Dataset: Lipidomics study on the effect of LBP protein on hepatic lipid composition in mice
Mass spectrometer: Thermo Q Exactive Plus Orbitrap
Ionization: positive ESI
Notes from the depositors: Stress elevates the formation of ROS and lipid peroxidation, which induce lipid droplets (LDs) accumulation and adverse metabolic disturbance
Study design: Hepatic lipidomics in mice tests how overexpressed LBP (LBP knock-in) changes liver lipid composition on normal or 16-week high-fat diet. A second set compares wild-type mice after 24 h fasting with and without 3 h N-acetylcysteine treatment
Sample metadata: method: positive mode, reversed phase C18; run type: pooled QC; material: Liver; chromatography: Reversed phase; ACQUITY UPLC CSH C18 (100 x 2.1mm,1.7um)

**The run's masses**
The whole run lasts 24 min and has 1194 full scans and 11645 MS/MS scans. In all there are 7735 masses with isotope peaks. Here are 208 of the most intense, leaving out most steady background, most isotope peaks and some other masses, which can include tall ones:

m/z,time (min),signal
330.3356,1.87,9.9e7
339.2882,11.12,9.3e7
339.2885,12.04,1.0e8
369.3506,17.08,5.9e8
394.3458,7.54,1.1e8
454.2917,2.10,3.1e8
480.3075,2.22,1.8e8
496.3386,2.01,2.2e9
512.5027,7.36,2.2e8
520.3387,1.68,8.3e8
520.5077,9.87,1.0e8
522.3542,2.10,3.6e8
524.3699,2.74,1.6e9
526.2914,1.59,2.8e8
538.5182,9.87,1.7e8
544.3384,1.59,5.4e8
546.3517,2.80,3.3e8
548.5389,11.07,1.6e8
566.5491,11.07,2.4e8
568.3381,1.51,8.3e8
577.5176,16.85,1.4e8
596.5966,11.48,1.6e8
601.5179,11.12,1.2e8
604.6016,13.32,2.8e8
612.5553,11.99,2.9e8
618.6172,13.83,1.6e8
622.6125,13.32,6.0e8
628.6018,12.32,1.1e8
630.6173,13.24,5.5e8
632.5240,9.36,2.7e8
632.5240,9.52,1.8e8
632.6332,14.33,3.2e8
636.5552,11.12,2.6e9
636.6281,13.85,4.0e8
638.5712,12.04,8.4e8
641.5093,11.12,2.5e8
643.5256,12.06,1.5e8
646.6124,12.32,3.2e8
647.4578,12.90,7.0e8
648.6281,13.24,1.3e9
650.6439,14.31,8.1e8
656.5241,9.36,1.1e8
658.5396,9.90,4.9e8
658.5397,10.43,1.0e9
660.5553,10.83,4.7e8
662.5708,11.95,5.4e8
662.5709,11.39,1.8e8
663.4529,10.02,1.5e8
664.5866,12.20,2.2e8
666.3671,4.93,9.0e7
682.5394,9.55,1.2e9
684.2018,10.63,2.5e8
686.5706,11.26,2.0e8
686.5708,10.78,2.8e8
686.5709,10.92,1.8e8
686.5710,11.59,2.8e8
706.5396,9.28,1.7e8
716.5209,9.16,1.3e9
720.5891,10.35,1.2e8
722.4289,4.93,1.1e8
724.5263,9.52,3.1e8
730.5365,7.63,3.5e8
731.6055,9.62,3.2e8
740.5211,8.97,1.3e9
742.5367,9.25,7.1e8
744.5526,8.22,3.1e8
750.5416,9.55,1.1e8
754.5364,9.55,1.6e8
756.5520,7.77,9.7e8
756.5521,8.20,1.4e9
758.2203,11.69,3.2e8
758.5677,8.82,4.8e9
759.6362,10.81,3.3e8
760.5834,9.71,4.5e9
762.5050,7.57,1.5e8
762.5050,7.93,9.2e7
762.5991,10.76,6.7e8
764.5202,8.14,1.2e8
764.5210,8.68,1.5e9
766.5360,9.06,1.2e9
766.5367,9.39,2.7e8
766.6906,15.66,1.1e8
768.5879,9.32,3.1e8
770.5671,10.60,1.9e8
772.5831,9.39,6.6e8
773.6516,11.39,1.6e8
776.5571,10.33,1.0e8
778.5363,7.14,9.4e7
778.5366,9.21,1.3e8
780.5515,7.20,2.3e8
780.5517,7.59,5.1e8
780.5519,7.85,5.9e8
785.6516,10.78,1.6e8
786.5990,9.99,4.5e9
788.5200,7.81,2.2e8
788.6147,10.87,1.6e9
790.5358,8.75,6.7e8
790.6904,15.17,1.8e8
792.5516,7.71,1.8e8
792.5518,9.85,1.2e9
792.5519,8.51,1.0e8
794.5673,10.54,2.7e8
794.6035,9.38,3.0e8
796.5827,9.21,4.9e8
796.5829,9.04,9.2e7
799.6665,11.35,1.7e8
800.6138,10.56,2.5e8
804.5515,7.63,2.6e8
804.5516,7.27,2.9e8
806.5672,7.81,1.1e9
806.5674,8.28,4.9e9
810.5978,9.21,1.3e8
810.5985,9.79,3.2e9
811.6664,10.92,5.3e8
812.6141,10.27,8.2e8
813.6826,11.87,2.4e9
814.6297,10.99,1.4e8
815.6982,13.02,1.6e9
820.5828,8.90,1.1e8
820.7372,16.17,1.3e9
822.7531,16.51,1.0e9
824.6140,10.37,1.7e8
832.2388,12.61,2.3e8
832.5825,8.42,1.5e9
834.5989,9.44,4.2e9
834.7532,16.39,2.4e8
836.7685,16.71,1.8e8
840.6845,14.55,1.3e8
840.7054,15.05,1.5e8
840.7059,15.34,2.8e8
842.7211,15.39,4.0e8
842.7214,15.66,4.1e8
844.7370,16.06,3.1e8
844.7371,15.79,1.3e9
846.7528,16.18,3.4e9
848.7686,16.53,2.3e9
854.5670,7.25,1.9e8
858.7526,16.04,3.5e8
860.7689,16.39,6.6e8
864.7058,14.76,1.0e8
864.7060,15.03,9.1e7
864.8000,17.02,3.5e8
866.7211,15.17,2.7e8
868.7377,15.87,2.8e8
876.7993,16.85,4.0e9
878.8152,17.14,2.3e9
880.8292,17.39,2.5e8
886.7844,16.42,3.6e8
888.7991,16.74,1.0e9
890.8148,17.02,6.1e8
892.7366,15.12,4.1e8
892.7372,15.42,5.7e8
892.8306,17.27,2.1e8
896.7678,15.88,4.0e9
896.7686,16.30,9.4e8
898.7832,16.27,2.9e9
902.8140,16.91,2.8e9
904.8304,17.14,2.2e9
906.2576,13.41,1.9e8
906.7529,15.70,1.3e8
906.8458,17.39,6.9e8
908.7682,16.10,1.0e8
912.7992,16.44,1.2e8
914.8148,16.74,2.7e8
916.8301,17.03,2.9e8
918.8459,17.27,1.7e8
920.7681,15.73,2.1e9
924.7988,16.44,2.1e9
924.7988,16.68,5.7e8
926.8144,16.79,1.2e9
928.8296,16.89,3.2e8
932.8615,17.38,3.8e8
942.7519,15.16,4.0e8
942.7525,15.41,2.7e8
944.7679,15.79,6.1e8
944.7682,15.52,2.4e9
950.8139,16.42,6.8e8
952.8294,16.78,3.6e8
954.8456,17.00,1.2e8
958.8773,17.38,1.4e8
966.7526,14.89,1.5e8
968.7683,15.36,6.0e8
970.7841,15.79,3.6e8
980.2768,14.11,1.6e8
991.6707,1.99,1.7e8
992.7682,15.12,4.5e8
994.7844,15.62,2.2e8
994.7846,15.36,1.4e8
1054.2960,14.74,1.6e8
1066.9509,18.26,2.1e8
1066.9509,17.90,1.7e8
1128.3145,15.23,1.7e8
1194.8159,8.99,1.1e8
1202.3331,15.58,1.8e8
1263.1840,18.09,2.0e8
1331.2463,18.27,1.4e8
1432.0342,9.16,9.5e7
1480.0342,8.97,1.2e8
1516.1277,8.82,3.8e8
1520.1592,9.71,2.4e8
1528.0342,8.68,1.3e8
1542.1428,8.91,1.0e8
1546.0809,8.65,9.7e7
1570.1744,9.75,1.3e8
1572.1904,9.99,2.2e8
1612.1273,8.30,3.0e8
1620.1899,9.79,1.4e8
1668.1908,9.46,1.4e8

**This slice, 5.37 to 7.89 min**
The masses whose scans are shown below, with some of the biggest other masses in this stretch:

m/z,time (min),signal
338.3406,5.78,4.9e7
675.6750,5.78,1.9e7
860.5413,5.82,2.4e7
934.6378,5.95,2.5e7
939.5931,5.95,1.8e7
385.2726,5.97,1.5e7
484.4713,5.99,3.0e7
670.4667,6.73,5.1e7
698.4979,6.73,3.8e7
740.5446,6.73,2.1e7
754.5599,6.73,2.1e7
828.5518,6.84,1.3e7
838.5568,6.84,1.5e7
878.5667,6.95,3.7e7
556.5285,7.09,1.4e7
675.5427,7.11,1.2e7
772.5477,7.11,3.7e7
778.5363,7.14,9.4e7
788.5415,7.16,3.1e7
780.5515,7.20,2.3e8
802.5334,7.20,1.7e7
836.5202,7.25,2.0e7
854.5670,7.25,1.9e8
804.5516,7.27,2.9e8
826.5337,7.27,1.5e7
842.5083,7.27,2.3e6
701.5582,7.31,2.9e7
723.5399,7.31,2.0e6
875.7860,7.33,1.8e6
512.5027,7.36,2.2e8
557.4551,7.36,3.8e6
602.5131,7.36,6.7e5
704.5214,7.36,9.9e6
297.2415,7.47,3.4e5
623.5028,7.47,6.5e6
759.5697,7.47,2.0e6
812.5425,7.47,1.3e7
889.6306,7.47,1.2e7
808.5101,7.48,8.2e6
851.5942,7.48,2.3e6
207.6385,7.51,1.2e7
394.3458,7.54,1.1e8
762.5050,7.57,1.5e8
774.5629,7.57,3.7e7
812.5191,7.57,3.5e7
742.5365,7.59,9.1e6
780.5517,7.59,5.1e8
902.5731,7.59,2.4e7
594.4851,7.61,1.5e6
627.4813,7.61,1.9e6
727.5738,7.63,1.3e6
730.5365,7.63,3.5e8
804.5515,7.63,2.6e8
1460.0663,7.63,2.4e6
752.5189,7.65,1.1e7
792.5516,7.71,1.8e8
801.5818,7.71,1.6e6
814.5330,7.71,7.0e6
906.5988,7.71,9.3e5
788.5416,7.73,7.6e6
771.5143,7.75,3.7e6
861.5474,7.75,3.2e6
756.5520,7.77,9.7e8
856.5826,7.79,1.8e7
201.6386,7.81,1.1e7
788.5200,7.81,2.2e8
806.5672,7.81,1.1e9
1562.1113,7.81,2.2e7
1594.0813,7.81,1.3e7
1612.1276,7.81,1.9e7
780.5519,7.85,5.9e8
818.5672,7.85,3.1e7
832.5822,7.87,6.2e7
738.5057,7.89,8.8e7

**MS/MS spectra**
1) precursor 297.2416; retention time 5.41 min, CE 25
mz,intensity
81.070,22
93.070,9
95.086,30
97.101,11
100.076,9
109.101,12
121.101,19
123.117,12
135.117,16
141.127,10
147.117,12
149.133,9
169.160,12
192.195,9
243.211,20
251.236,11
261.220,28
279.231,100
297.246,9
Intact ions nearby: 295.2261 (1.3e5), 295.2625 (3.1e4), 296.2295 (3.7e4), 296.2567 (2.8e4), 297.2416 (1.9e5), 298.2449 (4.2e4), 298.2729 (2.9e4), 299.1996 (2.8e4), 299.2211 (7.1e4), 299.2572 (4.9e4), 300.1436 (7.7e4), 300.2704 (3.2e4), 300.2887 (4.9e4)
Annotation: The ion is C18H33O3+.
Annotated peaks:
81.070 = C6H9+
93.070 = C7H9+
95.086 = C7H11+
97.101 = C7H13+
109.101 = C8H13+
121.101 = C9H13+
123.117 = C9H15+
135.117 = C10H15+
141.127 = C9H17O+
147.117 = C11H15+
149.133 = C11H17+
169.160 = C11H21O+
243.211 = C18H27+ loss of 3 H2O
297.246 = C18H33O3+ (precursor)

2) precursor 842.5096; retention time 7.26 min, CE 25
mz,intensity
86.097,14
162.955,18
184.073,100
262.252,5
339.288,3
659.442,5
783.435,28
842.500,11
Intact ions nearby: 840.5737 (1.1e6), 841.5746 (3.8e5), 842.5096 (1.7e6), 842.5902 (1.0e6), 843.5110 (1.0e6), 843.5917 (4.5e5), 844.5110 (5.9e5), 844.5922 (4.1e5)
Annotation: Likely the lipid PC 38:7 (C46H78NO8P, [M+K]+). Another ion of the same compound would help confirm this.
Annotated peaks:
86.097 = C5H12N+
162.955 = C2H5KO4P+
659.442 = C34H69KO7P+
783.435 = C43H69KO8P+ loss of C3H9N

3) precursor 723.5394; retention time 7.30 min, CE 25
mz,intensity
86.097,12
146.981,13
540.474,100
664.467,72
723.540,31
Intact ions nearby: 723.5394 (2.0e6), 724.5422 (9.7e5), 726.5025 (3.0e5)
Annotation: [M+Na]+ of SM 34:2;O2, C39H77N2O6P.
Annotated peaks:
86.097 = C5H12N+
146.981 = C2H5NaO4P+
540.474 = C34H63NNaO2+
664.467 = C36H68NNaO6P+ loss of C3H9N
723.540 = C39H77N2NaO6P+ (precursor)

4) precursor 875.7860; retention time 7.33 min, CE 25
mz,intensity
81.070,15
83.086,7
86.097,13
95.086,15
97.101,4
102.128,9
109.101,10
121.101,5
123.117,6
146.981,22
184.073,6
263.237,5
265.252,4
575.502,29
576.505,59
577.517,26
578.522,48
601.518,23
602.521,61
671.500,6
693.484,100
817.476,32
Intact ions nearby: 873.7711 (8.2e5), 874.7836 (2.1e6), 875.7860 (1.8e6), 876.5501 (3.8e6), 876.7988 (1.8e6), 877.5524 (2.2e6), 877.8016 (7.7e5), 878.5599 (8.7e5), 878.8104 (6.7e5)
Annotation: The ion is C55H104NO6+. What was isolated is the M+1 isotope of that ion.

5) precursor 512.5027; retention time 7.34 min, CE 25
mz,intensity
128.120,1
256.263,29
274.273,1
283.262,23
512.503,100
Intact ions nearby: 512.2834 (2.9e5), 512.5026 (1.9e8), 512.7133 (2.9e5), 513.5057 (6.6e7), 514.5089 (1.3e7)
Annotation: The ion is C32H66NO3+.
Annotated peaks:
256.263 = C16H34NO+
283.262 = C18H35O2+
512.503 = C32H66NO3+ (precursor)

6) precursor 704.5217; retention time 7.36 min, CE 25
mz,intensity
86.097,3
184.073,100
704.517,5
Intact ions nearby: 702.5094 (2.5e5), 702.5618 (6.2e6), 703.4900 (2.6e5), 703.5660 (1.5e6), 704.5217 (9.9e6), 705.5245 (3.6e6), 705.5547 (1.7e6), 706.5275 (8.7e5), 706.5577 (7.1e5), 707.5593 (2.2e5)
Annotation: [M+H]+ of PC 30:1, C38H74NO8P.
Annotated peaks:
184.073 = C5H15NO4P+
704.517 = C38H75NO8P+ (precursor)

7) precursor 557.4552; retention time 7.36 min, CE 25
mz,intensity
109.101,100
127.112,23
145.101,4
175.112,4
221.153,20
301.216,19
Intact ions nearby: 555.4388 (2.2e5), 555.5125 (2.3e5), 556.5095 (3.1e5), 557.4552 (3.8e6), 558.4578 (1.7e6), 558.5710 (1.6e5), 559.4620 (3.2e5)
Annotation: The ion is C36H61O4+.
Annotated peaks:
109.101 = C8H13+
127.112 = C8H15O+
175.112 = C12H15O+
221.153 = C14H21O2+
301.216 = C20H29O2+

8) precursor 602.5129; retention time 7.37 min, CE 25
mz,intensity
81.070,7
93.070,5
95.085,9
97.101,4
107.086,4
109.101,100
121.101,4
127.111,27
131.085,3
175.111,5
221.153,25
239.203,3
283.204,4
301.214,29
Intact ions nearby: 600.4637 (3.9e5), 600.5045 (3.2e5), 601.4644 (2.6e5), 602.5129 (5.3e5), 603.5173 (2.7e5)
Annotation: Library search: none. No formula scored well. Low-mass fragments fit 109.101 C8H13+, 95.085 C7H11+, 93.070 C7H9+, 81.070 C6H9+.

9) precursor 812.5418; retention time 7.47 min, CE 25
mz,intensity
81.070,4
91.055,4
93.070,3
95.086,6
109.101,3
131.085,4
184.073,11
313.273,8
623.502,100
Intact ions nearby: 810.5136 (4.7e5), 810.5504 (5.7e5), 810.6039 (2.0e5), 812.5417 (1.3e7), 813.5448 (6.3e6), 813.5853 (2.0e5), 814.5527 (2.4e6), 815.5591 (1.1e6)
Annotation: Level 3: PG 38:6 | C44H75O10P | [M+NH4]+.
Annotated peaks:
81.070 = C6H9+
95.086 = C7H11+

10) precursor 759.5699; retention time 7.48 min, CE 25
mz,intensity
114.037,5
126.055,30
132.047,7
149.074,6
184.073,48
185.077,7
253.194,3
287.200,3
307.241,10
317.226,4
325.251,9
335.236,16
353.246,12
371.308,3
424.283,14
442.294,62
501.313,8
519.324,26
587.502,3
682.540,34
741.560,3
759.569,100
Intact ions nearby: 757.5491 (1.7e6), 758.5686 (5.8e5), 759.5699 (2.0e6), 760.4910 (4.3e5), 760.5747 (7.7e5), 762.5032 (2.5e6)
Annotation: Likely the lipid PC 34:2 (C42H80NO8P, [M+H]+). What was isolated is the M+1 isotope of that ion.

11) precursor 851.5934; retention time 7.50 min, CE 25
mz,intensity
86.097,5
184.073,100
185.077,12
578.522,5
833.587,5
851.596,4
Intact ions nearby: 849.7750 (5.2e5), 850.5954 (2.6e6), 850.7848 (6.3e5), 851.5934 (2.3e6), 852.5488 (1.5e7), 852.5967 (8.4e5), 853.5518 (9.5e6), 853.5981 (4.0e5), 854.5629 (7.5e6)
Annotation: Likely the lipid PC 40:6;O (C48H84NO9P, [M+H]+). What was isolated is the M+1 isotope of that ion.

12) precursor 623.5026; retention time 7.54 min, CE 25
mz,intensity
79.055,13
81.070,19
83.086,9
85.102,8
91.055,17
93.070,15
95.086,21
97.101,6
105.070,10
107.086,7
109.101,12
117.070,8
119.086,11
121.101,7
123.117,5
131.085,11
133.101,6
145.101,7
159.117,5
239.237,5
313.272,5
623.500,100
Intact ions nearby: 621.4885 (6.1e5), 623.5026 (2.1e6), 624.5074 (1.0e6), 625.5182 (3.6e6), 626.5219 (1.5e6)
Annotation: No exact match. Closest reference: DG 36:6 ([M+H-H2O]+ 595.4721), shifted by +28.0313 (+C2H4). Ion formula C41H67O4+. Reads as C2H4 more (chain two carbons longer, or two methyls). The link is tentative.
Annotated peaks:
79.055 = C6H7+
81.070 = C6H9+
83.086 = C6H11+
91.055 = C7H7+
93.070 = C7H9+
95.086 = C7H11+
97.101 = C7H13+
105.070 = C8H9+
107.086 = C8H11+
109.101 = C8H13+
117.070 = C9H9+
119.086 = C9H11+
121.101 = C9H13+
123.117 = C9H15+
131.085 = C10H11+
133.101 = C10H13+
145.101 = C11H13+
159.117 = C12H15+
623.500 = C41H67O4+ (precursor)

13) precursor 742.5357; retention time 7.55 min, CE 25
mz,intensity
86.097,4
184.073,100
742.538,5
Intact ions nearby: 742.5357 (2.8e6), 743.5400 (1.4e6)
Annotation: Likely formula C41H76NO8P ([M+H]+, ion C41H77NO8P+).
Annotated peaks:
184.073 = C5H15NO4P+
742.538 = C41H77NO8P+ (precursor)

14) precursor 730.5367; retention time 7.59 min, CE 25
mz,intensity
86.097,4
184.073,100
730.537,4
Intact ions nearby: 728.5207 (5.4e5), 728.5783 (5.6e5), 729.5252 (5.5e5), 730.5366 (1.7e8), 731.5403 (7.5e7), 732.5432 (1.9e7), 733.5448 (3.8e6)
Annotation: The ion is C40H77NO8P+.
Annotated peaks:
184.073 = C5H15NO4P+
730.537 = C40H77NO8P+ (precursor)

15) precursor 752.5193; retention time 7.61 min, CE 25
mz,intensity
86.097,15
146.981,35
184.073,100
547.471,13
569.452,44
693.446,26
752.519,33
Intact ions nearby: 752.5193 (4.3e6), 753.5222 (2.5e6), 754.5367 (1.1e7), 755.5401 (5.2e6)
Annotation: Comes out with scan 14, and together they fit one molecule, C40H76NO8P, as [M+H]+ there and [M+Na]+ here. That would make the ion C40H76NNaO8P+.
Annotated peaks:
86.097 = C5H12N+
146.981 = C2H5NaO4P+
693.446 = C37H67NaO8P+ loss of C3H9N
752.519 = C40H76NNaO8P+ (precursor)

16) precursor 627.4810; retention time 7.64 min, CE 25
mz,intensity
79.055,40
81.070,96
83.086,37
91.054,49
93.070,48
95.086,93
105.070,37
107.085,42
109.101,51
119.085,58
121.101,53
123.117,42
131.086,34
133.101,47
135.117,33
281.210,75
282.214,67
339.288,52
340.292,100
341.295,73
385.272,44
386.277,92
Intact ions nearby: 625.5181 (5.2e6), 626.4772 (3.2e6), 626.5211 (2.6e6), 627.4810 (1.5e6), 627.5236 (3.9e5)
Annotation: Tentative composition C36H67O8+. This spectrum alone may not be enough to confirm it.
Annotated peaks:
79.055 = C6H7+
81.070 = C6H9+
83.086 = C6H11+
91.054 = C7H7+
93.070 = C7H9+
95.086 = C7H11+
105.070 = C8H9+
107.085 = C8H11+
109.101 = C8H13+
119.085 = C9H11+
121.101 = C9H13+
123.117 = C9H15+
131.086 = C10H11+
133.101 = C10H13+
135.117 = C10H15+

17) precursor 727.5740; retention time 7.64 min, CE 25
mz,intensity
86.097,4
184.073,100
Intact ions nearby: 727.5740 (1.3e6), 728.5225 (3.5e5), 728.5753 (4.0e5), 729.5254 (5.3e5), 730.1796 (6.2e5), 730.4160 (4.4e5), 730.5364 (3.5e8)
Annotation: Likely formula C41H79N2O6P ([M+H]+, ion C41H80N2O6P+).
Annotated peaks:
184.073 = C5H15NO4P+

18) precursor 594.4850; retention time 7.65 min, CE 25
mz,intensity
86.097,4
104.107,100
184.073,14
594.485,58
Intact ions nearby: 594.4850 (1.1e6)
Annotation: The ion is C32H69NO6P+.
Annotated peaks:
86.097 = C5H12N+
104.107 = C5H14NO+
184.073 = C5H15NO4P+
594.485 = C32H69NO6P+ (precursor)

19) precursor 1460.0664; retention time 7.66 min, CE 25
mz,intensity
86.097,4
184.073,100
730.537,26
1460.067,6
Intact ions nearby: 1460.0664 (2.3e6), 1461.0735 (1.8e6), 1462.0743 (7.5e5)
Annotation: Comes out with scan 14, and together they fit one molecule, C40H76NO8P, as [M+H]+ there and [2M+H]+ here. [2M+H]+ of PC 32:2, C40H76NO8P. Another ion of the same compound would help confirm this.
Annotated peaks:
184.073 = C5H15NO4P+
1460.067 = C80H153N2O16P2+ (precursor)

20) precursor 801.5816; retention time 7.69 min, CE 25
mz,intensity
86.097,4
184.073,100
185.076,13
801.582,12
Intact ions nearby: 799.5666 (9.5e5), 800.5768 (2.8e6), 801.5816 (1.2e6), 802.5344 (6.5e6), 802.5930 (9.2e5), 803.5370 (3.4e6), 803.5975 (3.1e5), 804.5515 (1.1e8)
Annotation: Tentative composition C44H83NO9P+. What was isolated is the M+1 isotope of that ion.

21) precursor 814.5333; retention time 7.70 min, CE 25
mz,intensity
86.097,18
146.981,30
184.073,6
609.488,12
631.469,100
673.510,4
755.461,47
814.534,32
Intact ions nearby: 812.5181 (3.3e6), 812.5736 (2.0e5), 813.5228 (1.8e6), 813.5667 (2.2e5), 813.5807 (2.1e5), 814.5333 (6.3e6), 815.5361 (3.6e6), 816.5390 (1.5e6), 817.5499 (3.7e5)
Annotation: Likely formula C45H78NO8P ([M+Na]+, ion C45H78NNaO8P+).
Annotated peaks:
86.097 = C5H12N+
146.981 = C2H5NaO4P+
755.461 = C42H69NaO8P+ loss of C3H9N
814.534 = C45H78NNaO8P+ (precursor)

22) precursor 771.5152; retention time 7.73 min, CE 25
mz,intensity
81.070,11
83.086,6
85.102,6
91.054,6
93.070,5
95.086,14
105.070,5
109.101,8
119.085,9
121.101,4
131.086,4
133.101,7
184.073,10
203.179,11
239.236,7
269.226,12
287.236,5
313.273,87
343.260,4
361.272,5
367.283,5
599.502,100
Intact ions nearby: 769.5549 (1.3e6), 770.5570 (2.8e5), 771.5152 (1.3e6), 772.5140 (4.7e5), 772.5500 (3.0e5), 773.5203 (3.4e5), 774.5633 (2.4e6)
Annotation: Likely formula C42H75O10P ([M+H]+, ion C42H76O10P+).
Annotated peaks:
81.070 = C6H9+
83.086 = C6H11+
85.102 = C6H13+
91.054 = C7H7+
93.070 = C7H9+
95.086 = C7H11+
105.070 = C8H9+
109.101 = C8H13+
119.085 = C9H11+
121.101 = C9H13+
131.086 = C10H11+
133.101 = C10H13+
203.179 = C15H23+
287.236 = C20H31O+
599.502 = C39H67O4+

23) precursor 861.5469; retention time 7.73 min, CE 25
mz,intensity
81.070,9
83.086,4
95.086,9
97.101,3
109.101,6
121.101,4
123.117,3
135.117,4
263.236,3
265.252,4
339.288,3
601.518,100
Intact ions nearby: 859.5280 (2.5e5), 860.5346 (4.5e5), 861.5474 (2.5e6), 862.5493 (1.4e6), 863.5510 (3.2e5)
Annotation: Likely formula C45H81O13P ([M+H]+, ion C45H82O13P+).
Annotated peaks:
81.070 = C6H9+
83.086 = C6H11+
95.086 = C7H11+
109.101 = C8H13+
121.101 = C9H13+
265.252 = C18H33O+
601.518 = C39H69O4+

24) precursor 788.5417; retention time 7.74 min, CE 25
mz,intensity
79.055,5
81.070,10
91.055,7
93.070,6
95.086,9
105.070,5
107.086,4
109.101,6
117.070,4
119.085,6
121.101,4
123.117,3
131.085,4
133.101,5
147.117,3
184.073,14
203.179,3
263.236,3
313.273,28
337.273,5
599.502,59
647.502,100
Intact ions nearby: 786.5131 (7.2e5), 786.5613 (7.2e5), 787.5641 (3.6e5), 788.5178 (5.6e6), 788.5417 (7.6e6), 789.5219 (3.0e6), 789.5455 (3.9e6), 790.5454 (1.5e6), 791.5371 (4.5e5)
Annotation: Elutes with scan 22, and the two masses fit one molecule, C42H75O10P, as [M+H]+ there and [M+NH4]+ here. PG 36:4, C42H75O10P, [M+NH4]+; phosphatidylglycerol (or its isomer BMP) by its class-specific fragments.
Annotated peaks:
79.055 = C6H7+
81.070 = C6H9+
91.055 = C7H7+
93.070 = C7H9+
95.086 = C7H11+
105.070 = C8H9+
107.086 = C8H11+
109.101 = C8H13+
117.070 = C9H9+
119.085 = C9H11+
121.101 = C9H13+
131.085 = C10H11+
133.101 = C10H13+
337.273 = C21H37O3+
599.502 = C39H67O4+
647.502 = C36H72O7P+

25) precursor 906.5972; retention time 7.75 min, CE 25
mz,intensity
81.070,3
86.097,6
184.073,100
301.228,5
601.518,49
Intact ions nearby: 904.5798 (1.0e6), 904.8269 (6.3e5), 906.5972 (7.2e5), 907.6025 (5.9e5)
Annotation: PC 46:12, C54H84NO8P, [M+H]+; phosphatidylcholine by its class-specific fragments.
Annotated peaks:
86.097 = C5H12N+
184.073 = C5H15NO4P+
601.518 = C39H69O4+

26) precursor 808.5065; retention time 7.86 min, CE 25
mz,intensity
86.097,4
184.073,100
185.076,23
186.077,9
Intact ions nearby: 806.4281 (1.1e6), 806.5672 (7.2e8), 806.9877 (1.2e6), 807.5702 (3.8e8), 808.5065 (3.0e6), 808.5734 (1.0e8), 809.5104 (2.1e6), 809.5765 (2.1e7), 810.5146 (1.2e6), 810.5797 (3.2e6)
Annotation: [M+H]+ of PS 38:6, C44H74NO10P.
Annotated peaks:
86.097 = C5H12N+
184.073 = C5H15NO4P+

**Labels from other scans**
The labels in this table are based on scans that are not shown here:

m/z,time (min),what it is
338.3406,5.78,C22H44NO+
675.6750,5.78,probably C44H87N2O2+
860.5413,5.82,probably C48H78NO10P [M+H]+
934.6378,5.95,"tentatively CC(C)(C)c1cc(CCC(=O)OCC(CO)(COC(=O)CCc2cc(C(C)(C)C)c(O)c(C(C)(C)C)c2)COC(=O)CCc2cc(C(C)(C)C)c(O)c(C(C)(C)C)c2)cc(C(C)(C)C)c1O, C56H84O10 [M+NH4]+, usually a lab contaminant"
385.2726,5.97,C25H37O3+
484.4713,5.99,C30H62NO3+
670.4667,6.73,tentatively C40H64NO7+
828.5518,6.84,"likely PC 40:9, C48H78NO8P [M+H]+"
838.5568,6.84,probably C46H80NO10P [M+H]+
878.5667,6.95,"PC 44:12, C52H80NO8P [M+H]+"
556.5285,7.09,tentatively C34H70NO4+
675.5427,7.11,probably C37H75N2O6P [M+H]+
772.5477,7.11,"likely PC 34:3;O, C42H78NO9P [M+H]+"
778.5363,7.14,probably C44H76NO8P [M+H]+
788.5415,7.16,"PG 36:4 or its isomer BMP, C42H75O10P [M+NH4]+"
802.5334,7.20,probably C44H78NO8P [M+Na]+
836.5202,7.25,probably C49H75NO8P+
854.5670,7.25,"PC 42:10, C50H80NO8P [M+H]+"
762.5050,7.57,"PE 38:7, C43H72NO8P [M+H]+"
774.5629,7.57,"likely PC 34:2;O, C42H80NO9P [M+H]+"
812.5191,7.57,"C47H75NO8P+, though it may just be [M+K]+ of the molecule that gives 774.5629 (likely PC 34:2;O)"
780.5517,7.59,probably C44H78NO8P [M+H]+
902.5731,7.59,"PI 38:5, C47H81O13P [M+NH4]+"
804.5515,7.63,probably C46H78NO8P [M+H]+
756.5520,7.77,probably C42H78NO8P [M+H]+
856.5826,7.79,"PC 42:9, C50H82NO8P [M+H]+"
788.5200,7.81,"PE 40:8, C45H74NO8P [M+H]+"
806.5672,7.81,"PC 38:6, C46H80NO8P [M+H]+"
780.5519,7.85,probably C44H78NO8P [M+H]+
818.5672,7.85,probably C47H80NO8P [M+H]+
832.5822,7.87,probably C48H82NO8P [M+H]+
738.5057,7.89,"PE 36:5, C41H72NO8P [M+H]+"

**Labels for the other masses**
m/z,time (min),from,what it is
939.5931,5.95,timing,"probably [M+Na]+ of the molecule that gives 934.6378 (C56H84O10), usually a lab contaminant"
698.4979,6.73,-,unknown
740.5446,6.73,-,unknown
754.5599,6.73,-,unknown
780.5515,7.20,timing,probably [M+H]+ of the molecule that gives 802.5334 (C44H78NO8P)
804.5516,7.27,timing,probably [M+H]+ of the molecule that gives 842.5083 (likely PC 38:7)
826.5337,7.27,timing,probably [M+Na]+ of the molecule that gives 842.5083 (likely PC 38:7)
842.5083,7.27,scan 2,"likely PC 38:7, C46H78NO8P [M+K]+"
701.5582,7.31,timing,probably [M+H]+ of the molecule that gives 723.5399 (SM 34:2;O2)
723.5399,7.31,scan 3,"SM 34:2;O2, C39H77N2O6P [M+Na]+"
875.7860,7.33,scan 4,perhaps an isotope peak of C55H104NO6+
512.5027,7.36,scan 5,C32H66NO3+
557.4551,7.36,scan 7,C36H61O4+
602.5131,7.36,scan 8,unknown
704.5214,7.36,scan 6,"PC 30:1, C38H74NO8P [M+H]+"
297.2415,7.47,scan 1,C18H33O3+
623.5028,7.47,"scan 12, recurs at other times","C41H67O4+ (perhaps background, or a peak's tail)"
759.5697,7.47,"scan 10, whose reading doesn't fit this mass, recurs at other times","unknown (perhaps background, or a peak's tail)"
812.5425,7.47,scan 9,"PG 38:6 or its isomer BMP, C44H75O10P [M+NH4]+"
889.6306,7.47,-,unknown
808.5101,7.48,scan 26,"PS 38:6, C44H74NO10P [M+H]+"
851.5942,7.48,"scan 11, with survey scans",probably an isotope peak of 850.5947
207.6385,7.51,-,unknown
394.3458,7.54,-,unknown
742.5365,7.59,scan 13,probably C41H76NO8P [M+H]+
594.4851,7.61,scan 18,C32H69NO6P+
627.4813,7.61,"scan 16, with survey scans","probably an isotope peak of 626.4769, and not the ion that its scan alone suggests"
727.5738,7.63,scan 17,probably C41H79N2O6P [M+H]+
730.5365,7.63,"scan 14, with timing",probably [M+H]+ of the molecule that gives 1460.0663 (likely PC 32:2)
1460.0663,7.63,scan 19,"likely PC 32:2, C40H76NO8P [2M+H]+"
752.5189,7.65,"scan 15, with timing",probably [M+Na]+ of the molecule that gives 1460.0663 (likely PC 32:2)
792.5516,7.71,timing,probably [M+H]+ of the molecule that gives 814.5330 (C45H78NO8P)
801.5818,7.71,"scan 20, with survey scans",probably an isotope peak of 800.5779
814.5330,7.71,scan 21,probably C45H78NO8P [M+Na]+
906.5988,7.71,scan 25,"PC 46:12, C54H84NO8P [M+H]+"
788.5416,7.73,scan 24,"PG 36:4 or its isomer BMP, C42H75O10P [M+NH4]+"
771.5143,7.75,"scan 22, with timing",probably [M+H]+ of the molecule that gives 788.5416 (PG 36:4 or its isomer BMP)
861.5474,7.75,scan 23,probably C45H81O13P [M+H]+
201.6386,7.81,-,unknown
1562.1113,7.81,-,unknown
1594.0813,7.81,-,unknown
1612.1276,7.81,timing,probably [2M+H]+ of the molecule that gives 806.5672 (PC 38:6)

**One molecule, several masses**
- At 5.95 min, 2 masses probably come from one molecule, tentatively CC(C)(C)c1cc(CCC(=O)OCC(CO)(COC(=O)CCc2cc(C(C)(C)C)c(O)c(C(C)(C)C)c2)COC(=O)CCc2cc(C(C)(C)C)c(O)c(C(C)(C)C)c2)cc(C(C)(C)C)c1O (C56H84O10), usually a lab contaminant: 934.6378 [M+NH4]+ and 939.5931 [M+Na]+.
- At 7.20 min, 2 masses probably come from one molecule, C44H78NO8P: 802.5334 [M+Na]+ and 780.5515 [M+H]+.
- At 7.27 min, 3 masses probably come from one molecule, likely PC 38:7 (C46H78NO8P): 842.5083 [M+K]+, 804.5516 [M+H]+ and 826.5337 [M+Na]+.
- At 7.31 min, 2 masses probably come from one molecule, SM 34:2;O2 (C39H77N2O6P): 723.5399 [M+Na]+ and 701.5582 [M+H]+.
- At 7.63 min, 3 masses probably come from one molecule, likely PC 32:2 (C40H76NO8P): 1460.0663 [2M+H]+, 730.5365 [M+H]+ and 752.5189 [M+Na]+.
- At 7.71 min, 2 masses probably come from one molecule, C45H78NO8P: 814.5330 [M+Na]+ and 792.5516 [M+H]+.
- At 7.73 min, 2 masses probably come from one molecule, PG 36:4 or its isomer BMP (C42H75O10P): 788.5416 [M+NH4]+ and 771.5143 [M+H]+.
- At 7.81 min, 2 masses probably come from one molecule, PC 38:6 (C46H80NO8P): 806.5672 [M+H]+ and 1612.1276 [2M+H]+.